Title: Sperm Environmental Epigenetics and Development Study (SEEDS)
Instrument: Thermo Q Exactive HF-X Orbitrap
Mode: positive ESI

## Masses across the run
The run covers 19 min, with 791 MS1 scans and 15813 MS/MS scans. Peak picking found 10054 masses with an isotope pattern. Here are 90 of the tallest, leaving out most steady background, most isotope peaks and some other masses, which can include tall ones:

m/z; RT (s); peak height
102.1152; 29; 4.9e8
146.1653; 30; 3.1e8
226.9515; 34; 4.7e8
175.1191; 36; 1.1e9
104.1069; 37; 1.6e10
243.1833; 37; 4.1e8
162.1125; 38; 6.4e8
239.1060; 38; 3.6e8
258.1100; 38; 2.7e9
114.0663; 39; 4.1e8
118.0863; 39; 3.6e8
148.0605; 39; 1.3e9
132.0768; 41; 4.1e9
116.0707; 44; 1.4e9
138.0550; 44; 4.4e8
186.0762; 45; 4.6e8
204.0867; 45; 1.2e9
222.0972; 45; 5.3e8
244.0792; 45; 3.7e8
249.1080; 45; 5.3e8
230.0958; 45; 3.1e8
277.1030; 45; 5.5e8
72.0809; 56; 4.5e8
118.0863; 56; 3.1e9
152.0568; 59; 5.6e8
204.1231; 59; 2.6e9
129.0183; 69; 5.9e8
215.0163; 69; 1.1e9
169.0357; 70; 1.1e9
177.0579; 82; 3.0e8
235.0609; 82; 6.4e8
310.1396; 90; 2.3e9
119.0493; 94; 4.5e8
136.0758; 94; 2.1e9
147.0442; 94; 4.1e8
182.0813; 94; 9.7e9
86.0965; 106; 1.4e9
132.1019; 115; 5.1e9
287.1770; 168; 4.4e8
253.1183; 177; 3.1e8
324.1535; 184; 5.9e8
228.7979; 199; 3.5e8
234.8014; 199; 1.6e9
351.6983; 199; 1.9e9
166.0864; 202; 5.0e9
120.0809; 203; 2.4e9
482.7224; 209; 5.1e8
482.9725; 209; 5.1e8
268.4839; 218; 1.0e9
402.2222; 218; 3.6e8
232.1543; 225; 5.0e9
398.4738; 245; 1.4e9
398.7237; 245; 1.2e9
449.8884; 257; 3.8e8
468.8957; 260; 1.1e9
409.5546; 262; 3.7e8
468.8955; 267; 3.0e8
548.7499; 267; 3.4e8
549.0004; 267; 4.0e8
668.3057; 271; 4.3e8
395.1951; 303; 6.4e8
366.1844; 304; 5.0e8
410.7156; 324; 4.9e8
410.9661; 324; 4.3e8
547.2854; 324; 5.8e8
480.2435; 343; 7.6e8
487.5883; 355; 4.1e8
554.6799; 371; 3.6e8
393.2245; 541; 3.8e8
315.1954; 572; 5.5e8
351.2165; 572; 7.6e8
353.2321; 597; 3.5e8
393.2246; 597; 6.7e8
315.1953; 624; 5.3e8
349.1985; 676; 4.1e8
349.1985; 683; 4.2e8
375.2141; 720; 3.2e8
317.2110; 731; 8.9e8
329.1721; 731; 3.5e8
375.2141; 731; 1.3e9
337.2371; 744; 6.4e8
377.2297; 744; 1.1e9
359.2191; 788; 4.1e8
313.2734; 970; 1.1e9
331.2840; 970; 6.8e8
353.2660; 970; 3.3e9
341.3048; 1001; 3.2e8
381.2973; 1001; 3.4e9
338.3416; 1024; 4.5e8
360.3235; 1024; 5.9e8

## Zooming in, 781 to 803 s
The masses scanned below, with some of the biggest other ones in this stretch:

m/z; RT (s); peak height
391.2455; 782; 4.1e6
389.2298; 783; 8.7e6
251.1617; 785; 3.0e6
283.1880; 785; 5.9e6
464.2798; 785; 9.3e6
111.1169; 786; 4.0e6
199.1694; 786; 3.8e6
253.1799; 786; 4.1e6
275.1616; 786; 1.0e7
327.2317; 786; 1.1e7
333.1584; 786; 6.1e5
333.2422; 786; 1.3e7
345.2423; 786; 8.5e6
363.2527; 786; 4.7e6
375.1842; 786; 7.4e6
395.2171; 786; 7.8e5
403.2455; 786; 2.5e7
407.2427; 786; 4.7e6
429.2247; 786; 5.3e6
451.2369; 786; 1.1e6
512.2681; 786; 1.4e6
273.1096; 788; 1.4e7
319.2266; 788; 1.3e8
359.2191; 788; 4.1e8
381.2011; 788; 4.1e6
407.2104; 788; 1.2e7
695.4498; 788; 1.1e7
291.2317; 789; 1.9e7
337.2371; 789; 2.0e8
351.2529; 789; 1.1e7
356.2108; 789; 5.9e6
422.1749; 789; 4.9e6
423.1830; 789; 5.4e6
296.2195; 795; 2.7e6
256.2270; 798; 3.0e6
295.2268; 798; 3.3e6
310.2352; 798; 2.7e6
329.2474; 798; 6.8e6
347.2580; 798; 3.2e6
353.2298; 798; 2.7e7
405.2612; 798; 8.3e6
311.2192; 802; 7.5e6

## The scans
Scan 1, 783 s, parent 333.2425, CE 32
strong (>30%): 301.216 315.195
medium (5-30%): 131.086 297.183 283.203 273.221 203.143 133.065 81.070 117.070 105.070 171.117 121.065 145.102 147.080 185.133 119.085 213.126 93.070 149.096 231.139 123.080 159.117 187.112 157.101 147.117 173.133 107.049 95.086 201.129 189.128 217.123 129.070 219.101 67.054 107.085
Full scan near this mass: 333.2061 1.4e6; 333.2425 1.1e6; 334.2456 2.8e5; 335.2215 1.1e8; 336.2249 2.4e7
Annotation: Ion formula C21H33O3+; adduct and structure open.
Peaks: m/z 301.216 C20H29O2+ loss of CH4O; m/z 273.221 C19H29O+ loss of C2H4O2; m/z 231.139 C15H19O2+; m/z 217.123 C14H17O2+; m/z 203.143 C14H19O+; m/z 189.128 C13H17O+; m/z 187.112 C13H15O+; m/z 185.133 C14H17+; m/z 173.133 C13H17+; m/z 171.117 C13H15+; m/z 159.117 C12H15+; m/z 157.101 C12H13+; m/z 149.096 C10H13O+; m/z 147.117 C11H15+; m/z 147.080 C10H11O+; m/z 145.102 C11H13+; m/z 133.065 C9H9O+; m/z 131.086 C10H11+; m/z 129.070 C10H9+; m/z 123.080 C8H11O+; m/z 121.065 C8H9O+; m/z 119.085 C9H11+; m/z 117.070 C9H9+; m/z 107.085 C8H11+; m/z 107.049 C7H7O+; m/z 105.070 C8H9+; m/z 95.086 C7H11+; m/z 93.070 C7H9+; m/z 81.070 C6H9+; m/z 67.054 C5H7+
Structure candidates, most likely first: CCCCCC(O)C=CC1C(=O)C=CC1CCCCCCC(=O)OC as [M+H-H2O]+, p=0.20; CCCCCC=CC=C1C=CC(=O)C1CCCCCCC(=O)OC as [M+H]+ (in silico), p=0.05; Prostaglandin A1 methyl ester, CCCCCC(O)C=CC1C=CC(=O)C1CCCCCCC(=O)OC as [M+H-H2O]+, p=0.03; other, p=0.72

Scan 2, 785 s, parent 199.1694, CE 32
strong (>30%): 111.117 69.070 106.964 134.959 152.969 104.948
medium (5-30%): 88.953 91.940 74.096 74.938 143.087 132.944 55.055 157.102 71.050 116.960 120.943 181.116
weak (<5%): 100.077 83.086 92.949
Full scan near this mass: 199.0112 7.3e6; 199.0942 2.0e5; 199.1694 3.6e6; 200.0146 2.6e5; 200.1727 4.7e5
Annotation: Ion formula C12H23O2+; adduct and structure open. Much of the strong signal is not assigned to this ion. The spectrum may be mixed.

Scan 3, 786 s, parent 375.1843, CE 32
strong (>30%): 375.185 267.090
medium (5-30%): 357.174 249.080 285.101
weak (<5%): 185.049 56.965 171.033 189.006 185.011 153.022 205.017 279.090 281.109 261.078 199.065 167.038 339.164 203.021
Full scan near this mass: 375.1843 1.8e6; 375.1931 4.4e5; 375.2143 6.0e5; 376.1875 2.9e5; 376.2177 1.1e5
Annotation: Likely metal adduct ion.

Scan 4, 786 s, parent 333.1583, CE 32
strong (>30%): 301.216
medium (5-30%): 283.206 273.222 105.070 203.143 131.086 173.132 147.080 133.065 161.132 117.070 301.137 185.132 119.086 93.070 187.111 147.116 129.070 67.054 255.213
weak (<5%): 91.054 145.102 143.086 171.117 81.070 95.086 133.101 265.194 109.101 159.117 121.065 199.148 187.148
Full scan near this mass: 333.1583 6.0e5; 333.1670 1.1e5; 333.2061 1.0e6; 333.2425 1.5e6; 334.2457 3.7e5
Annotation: Fragments with one fitting formula: 173.132 C13H17+, 161.132 C12H17+, 147.116 C11H15+, 147.080 C10H11O+, 131.086 C10H11+, 129.070 C10H9+, 119.086 C9H11+, 117.070 C9H9+, 105.070 C8H9+, 93.070 C7H9+, 67.054 C5H7+. The spectrum may be mixed.

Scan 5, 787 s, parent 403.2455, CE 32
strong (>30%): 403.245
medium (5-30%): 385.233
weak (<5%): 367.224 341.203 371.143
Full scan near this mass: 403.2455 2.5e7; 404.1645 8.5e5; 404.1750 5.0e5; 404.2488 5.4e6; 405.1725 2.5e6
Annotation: Ion formula C22H36NaO5+; adduct and structure open. This scan alone may not settle the call.

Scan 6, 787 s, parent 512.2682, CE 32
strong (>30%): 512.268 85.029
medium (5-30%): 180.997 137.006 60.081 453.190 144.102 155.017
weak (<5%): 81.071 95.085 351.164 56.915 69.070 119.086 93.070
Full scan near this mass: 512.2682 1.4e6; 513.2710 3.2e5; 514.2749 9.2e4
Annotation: Ion formula probably C26H42NO7S+. This scan alone may not settle the call.
Peaks: m/z 512.268 C26H42NO7S+ precursor; m/z 351.164 C19H27O4S+; m/z 155.017 C7H7O2S+; m/z 144.102 C7H14NO2+; m/z 137.006 C7H5OS+; m/z 119.086 C9H11+; m/z 95.085 C7H11+; m/z 93.070 C7H9+; m/z 85.029 C4H5O2+; m/z 81.071 C6H9+; m/z 69.070 C5H9+; m/z 60.081 C3H10N+
Structure candidates, most likely first: CC(CCC(=O)NCC(=O)O)C1CCC2C3CC=C4CC(OS(=O)(=O)O)CCC4(C)C3CCC12C as [M+H]+, p=0.17; CC(CCC(=O)NCC(=O)O)C1CCC2C3C(O)CC4CC(OS(=O)(=O)O)CCC4(C)C3CCC12C as [M+H-H2O]+, p=0.03; other, p=0.80

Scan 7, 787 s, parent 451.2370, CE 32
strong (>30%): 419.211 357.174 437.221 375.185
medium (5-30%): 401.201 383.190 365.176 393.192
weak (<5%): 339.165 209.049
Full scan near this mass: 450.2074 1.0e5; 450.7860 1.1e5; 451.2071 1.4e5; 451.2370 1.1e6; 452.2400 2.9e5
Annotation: Precursor loses CH4O to 419.211. Formula candidates: C22H35N4O4S+, score 0.11.

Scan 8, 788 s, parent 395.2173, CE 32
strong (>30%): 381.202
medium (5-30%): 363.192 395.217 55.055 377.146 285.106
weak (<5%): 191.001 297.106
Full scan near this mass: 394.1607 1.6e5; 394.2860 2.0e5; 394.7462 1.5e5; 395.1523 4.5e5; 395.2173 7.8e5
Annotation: Precursor loses CH4O to 363.192. Fragments with one fitting formula: 55.055 C4H7+. Formula candidates: C20H31N2O6+, score 0.38.

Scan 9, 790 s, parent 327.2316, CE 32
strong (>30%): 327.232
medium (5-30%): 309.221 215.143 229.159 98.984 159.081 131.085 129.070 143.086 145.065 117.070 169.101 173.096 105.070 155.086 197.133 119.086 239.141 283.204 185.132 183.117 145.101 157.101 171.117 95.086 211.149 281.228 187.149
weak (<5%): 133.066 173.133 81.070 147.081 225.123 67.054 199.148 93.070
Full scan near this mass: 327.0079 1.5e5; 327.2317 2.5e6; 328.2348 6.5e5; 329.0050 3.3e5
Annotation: Ion formula C22H31O2+; adduct and structure open.
Peaks: m/z 327.232 C22H31O2+ precursor; m/z 309.221 C22H29O+ loss of H2O; m/z 281.228 C21H29+ loss of CH2O2; m/z 229.159 C16H21O+ loss of C6H10O; m/z 215.143 C15H19O+; m/z 211.149 C16H19+; m/z 199.148 C15H19+; m/z 197.133 C15H17+; m/z 187.149 C14H19+; m/z 185.132 C14H17+; m/z 183.117 C14H15+; m/z 173.133 C13H17+; m/z 173.096 C12H13O+; m/z 171.117 C13H15+; m/z 169.101 C13H13+; m/z 159.081 C11H11O+; m/z 157.101 C12H13+; m/z 155.086 C12H11+; m/z 147.081 C10H11O+; m/z 145.101 C11H13+; m/z 145.065 C10H9O+; m/z 143.086 C11H11+; m/z 133.066 C9H9O+; m/z 131.085 C10H11+; m/z 129.070 C10H9+; m/z 119.086 C9H11+; m/z 117.070 C9H9+; m/z 105.070 C8H9+; m/z 95.086 C7H11+; m/z 93.070 C7H9+; m/z 81.070 C6H9+; m/z 67.054 C5H7+

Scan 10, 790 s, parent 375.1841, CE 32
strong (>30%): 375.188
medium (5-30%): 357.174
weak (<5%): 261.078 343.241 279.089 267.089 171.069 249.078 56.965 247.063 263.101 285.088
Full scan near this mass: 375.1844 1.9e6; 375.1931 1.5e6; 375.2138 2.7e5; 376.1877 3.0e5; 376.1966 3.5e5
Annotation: Likely metal adduct ion. This scan alone may not settle the call.

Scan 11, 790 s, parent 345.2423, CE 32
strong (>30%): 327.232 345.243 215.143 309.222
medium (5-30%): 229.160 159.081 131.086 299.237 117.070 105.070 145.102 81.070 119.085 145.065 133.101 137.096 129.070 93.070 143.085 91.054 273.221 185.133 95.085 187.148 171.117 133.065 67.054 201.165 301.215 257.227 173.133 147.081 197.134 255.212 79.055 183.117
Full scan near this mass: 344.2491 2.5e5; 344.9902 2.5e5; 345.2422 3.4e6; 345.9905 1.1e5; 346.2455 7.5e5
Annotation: Ion formula C22H33O3+; adduct and structure open.
Peaks: m/z 345.243 C22H33O3+ precursor; m/z 327.232 C22H31O2+ loss of H2O; m/z 309.222 C22H29O+ loss of 2 H2O; m/z 301.215 C20H29O2+ loss of C2H4O; m/z 299.237 C21H31O+ loss of CH2O2; m/z 273.221 C19H29O+ loss of C3H4O2; m/z 257.227 C19H29+ loss of C3H4O3; m/z 229.160 C16H21O+; m/z 215.143 C15H19O+; m/z 201.165 C15H21+; m/z 197.134 C15H17+; m/z 187.148 C14H19+; m/z 185.133 C14H17+; m/z 183.117 C14H15+; m/z 173.133 C13H17+; m/z 171.117 C13H15+; m/z 159.081 C11H11O+; m/z 147.081 C10H11O+; m/z 145.102 C11H13+; m/z 145.065 C10H9O+; m/z 143.085 C11H11+; m/z 137.096 C9H13O+; m/z 133.101 C10H13+; m/z 133.065 C9H9O+; m/z 131.086 C10H11+; m/z 129.070 C10H9+; m/z 119.085 C9H11+; m/z 117.070 C9H9+; m/z 105.070 C8H9+; m/z 95.085 C7H11+; m/z 93.070 C7H9+; m/z 91.054 C7H7+; m/z 81.070 C6H9+; m/z 79.055 C6H7+; m/z 67.054 C5H7+

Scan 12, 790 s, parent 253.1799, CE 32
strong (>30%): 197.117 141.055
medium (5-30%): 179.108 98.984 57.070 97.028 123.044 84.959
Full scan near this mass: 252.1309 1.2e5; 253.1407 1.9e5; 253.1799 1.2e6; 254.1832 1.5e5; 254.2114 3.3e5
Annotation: C15H25O3+; most likely C15H24O3 as [M+H]+. No structure assigned.
Peaks: m/z 197.117 C11H17O3+ loss of C4H8; m/z 141.055 C7H9O3+; m/z 123.044 C7H7O2+; m/z 97.028 C5H5O2+; m/z 57.070 C4H9+
Structure candidates for C15H24O3 [M+H]+, most likely first: 5,7-ditert-butyl-8-oxabicyclo[3.2.1]octane-3,6-dione, CC(C)(C)C1C(=O)C2(C(C)(C)C)CC(=O)CC1O2, p=0.09; CC(C)(C)CC(=O)C=CC=CC(=O)OC(C)(C)C (in silico), p=0.04; other, p=0.87

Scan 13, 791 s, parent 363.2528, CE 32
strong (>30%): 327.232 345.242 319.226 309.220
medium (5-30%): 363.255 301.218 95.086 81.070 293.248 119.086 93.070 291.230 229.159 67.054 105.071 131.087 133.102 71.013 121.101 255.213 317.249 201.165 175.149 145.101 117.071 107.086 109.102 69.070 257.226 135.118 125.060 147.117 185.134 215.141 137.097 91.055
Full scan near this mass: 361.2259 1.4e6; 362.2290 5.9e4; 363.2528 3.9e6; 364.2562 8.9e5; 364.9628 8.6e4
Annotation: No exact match. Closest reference: Prostaglandin E2, CCCCCC(O)C=CC1C(O)CC(=O)C1CC=CCCCC(=O)O ([M+H-H2O]+ 335.2217), shifted by +28.0313 (+C2H4). That gives C22H35O4+. The link is tentative.
Peaks: m/z 363.255 C22H35O4+ precursor; m/z 345.242 C22H33O3+ loss of H2O; m/z 327.232 C22H31O2+ loss of 2 H2O; m/z 319.226 C20H31O3+ loss of C2H4O; m/z 293.248 C19H33O2+ loss of C3H2O2; m/z 257.226 C19H29+; m/z 229.159 C16H21O+; m/z 175.149 C13H19+; m/z 147.117 C11H15+; m/z 145.101 C11H13+; m/z 133.102 C10H13+; m/z 131.087 C10H11+; m/z 121.101 C9H13+; m/z 119.086 C9H11+; m/z 117.071 C9H9+; m/z 109.102 C8H13+; m/z 107.086 C8H11+; m/z 105.071 C8H9+; m/z 95.086 C7H11+; m/z 93.070 C7H9+; m/z 91.055 C7H7+; m/z 81.070 C6H9+; m/z 71.013 C3H3O2+; m/z 69.070 C5H9+; m/z 67.054 C5H7+

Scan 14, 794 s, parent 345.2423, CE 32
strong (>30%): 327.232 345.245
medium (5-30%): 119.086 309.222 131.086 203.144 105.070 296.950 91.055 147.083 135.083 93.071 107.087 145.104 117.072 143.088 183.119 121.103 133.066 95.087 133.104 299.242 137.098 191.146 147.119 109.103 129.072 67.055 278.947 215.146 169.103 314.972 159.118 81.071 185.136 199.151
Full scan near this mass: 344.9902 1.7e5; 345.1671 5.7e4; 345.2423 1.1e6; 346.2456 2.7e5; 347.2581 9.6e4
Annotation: Elutes with scan 13, and together they fit one molecule, C22H34O4, as [M+H]+ there and [M+H-H2O]+ here. Without that clue: Precursor loses H2O to 327.232, 2 H2O to 309.222. Formula candidates: C22H33O3+, score 0.95. Under C22H33O3+: assigned ions: 327.232 C22H31O2+, 309.222 C22H29O+, 203.144 C14H19O+, 131.086 C10H11+, 119.086 C9H11+, 105.070 C8H9+, 91.055 C7H7+.

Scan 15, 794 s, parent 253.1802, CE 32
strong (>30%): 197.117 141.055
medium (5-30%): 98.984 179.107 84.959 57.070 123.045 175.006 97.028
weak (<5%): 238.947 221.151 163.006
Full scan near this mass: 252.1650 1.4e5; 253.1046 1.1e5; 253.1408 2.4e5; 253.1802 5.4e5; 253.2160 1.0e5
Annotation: C15H25O3+; most likely C15H24O3 as [M+H]+. No structure assigned.
Peaks: m/z 197.117 C11H17O3+ loss of C4H8; m/z 179.107 C11H15O2+ loss of C4H10O; m/z 141.055 C7H9O3+; m/z 123.045 C7H7O2+; m/z 97.028 C5H5O2+; m/z 57.070 C4H9+
Structure candidates for C15H24O3 [M+H]+, most likely first: 5,7-ditert-butyl-8-oxabicyclo[3.2.1]octane-3,6-dione, CC(C)(C)C1C(=O)C2(C(C)(C)C)CC(=O)CC1O2, p=0.09; CC(C)(C)CC(=O)C=CC=CC(=O)OC(C)(C)C (in silico), p=0.04; other, p=0.87

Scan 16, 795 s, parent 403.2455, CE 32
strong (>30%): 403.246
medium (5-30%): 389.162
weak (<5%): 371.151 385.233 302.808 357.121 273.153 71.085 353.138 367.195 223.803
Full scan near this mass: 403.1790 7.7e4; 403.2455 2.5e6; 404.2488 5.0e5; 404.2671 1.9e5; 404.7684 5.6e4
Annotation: Ion formula probably C22H36NaO5+.

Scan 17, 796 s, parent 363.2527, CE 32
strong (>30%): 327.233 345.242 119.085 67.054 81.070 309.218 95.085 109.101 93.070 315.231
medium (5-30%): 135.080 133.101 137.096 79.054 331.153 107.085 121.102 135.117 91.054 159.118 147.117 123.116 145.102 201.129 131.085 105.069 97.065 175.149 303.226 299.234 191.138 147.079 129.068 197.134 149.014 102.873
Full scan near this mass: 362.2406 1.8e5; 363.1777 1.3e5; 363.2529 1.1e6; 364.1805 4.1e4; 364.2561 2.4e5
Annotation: Ion formula C22H35O4+; adduct and structure open.
Peaks: m/z 327.233 C22H31O2+ loss of 2 H2O; m/z 315.231 C21H31O2+ loss of CH4O2; m/z 201.129 C14H17O+; m/z 175.149 C13H19+; m/z 159.118 C12H15+; m/z 147.117 C11H15+; m/z 145.102 C11H13+; m/z 137.096 C9H13O+; m/z 135.117 C10H15+; m/z 135.080 C9H11O+; m/z 133.101 C10H13+; m/z 131.085 C10H11+; m/z 123.116 C9H15+; m/z 121.102 C9H13+; m/z 119.085 C9H11+; m/z 109.101 C8H13+; m/z 107.085 C8H11+; m/z 105.069 C8H9+; m/z 97.065 C6H9O+; m/z 95.085 C7H11+; m/z 93.070 C7H9+; m/z 91.054 C7H7+; m/z 81.070 C6H9+; m/z 79.054 C6H7+; m/z 67.054 C5H7+

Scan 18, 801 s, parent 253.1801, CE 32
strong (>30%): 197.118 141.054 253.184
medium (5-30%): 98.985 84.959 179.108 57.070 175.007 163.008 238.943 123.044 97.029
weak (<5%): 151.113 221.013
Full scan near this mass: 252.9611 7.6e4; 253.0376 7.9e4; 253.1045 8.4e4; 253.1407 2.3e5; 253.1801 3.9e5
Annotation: C15H25O3+; most likely C15H24O3 as [M+H]+. No structure assigned. The spectrum may be mixed.
Peaks: m/z 197.118 C11H17O3+ loss of C4H8; m/z 179.108 C11H15O2+ loss of C4H10O; m/z 151.113 C10H15O+; m/z 141.054 C7H9O3+; m/z 123.044 C7H7O2+; m/z 97.029 C5H5O2+; m/z 57.070 C4H9+
Structure candidates for C15H24O3 [M+H]+, most likely first: 5,7-ditert-butyl-8-oxabicyclo[3.2.1]octane-3,6-dione, CC(C)(C)C1C(=O)C2(C(C)(C)C)CC(=O)CC1O2, p=0.09; CC(C)(C)CC(=O)C=CC=CC(=O)OC(C)(C)C (in silico), p=0.04; other, p=0.87

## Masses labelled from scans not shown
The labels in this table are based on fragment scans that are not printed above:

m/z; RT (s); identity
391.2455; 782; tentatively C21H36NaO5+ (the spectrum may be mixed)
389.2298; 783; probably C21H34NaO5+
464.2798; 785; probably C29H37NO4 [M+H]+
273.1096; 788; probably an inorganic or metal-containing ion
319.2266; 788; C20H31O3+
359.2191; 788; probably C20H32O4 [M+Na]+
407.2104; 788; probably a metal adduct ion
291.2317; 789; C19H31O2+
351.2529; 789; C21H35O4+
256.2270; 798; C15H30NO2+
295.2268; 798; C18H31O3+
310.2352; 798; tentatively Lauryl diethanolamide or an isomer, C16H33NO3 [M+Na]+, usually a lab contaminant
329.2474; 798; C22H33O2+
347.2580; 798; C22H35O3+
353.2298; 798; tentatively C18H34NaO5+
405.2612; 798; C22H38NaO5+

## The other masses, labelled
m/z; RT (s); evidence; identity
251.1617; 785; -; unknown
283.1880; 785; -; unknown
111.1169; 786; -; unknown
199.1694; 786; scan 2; probably C12H23O2+ (the spectrum may be mixed)
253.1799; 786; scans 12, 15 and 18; probably C15H24O3 [M+H]+
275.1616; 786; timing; probably [M+Na]+ of the molecule that gives 253.1799 (C15H24O3)
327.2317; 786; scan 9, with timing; probably [M+H-2H2O]+ of the molecule that gives 363.2527 (C22H34O4)
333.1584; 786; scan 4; unknown
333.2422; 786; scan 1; C21H33O3+
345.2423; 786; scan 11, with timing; probably [M+H-H2O]+ of the molecule that gives 363.2527 (C22H34O4)
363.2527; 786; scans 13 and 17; C22H35O4+, which with 345.2423 and 327.2317 fits [M+H]+ of C22H34O4
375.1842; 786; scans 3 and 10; probably a metal adduct ion
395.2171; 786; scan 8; unknown
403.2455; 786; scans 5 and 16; probably C22H36NaO5+
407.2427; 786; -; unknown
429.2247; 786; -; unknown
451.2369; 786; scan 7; unknown
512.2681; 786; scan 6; tentatively C26H42NO7S+
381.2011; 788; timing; probably [M+2Na-H]+ of the molecule that gives 359.2191 (C20H32O4)
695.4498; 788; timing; probably [2M+Na]+ of the molecule that gives 359.2191 (C20H32O4)
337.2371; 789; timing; probably [M+H]+ of the molecule that gives 359.2191 (C20H32O4)
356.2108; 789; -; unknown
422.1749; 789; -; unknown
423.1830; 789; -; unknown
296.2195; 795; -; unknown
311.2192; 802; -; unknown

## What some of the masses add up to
- At 786 s, 2 masses probably come from one molecule, C15H24O3: 253.1799 [M+H]+ and 275.1616 [M+Na]+.
- At 786 s, 3 masses probably come from one molecule, C22H34O4: 363.2527 [M+H]+, 345.2423 [M+H-H2O]+ and 327.2317 [M+H-2H2O]+.
- At 788 s, 4 masses probably come from one molecule, C20H32O4: 359.2191 [M+Na]+, 337.2371 [M+H]+, 381.2011 [M+2Na-H]+ and 695.4498 [2M+Na]+.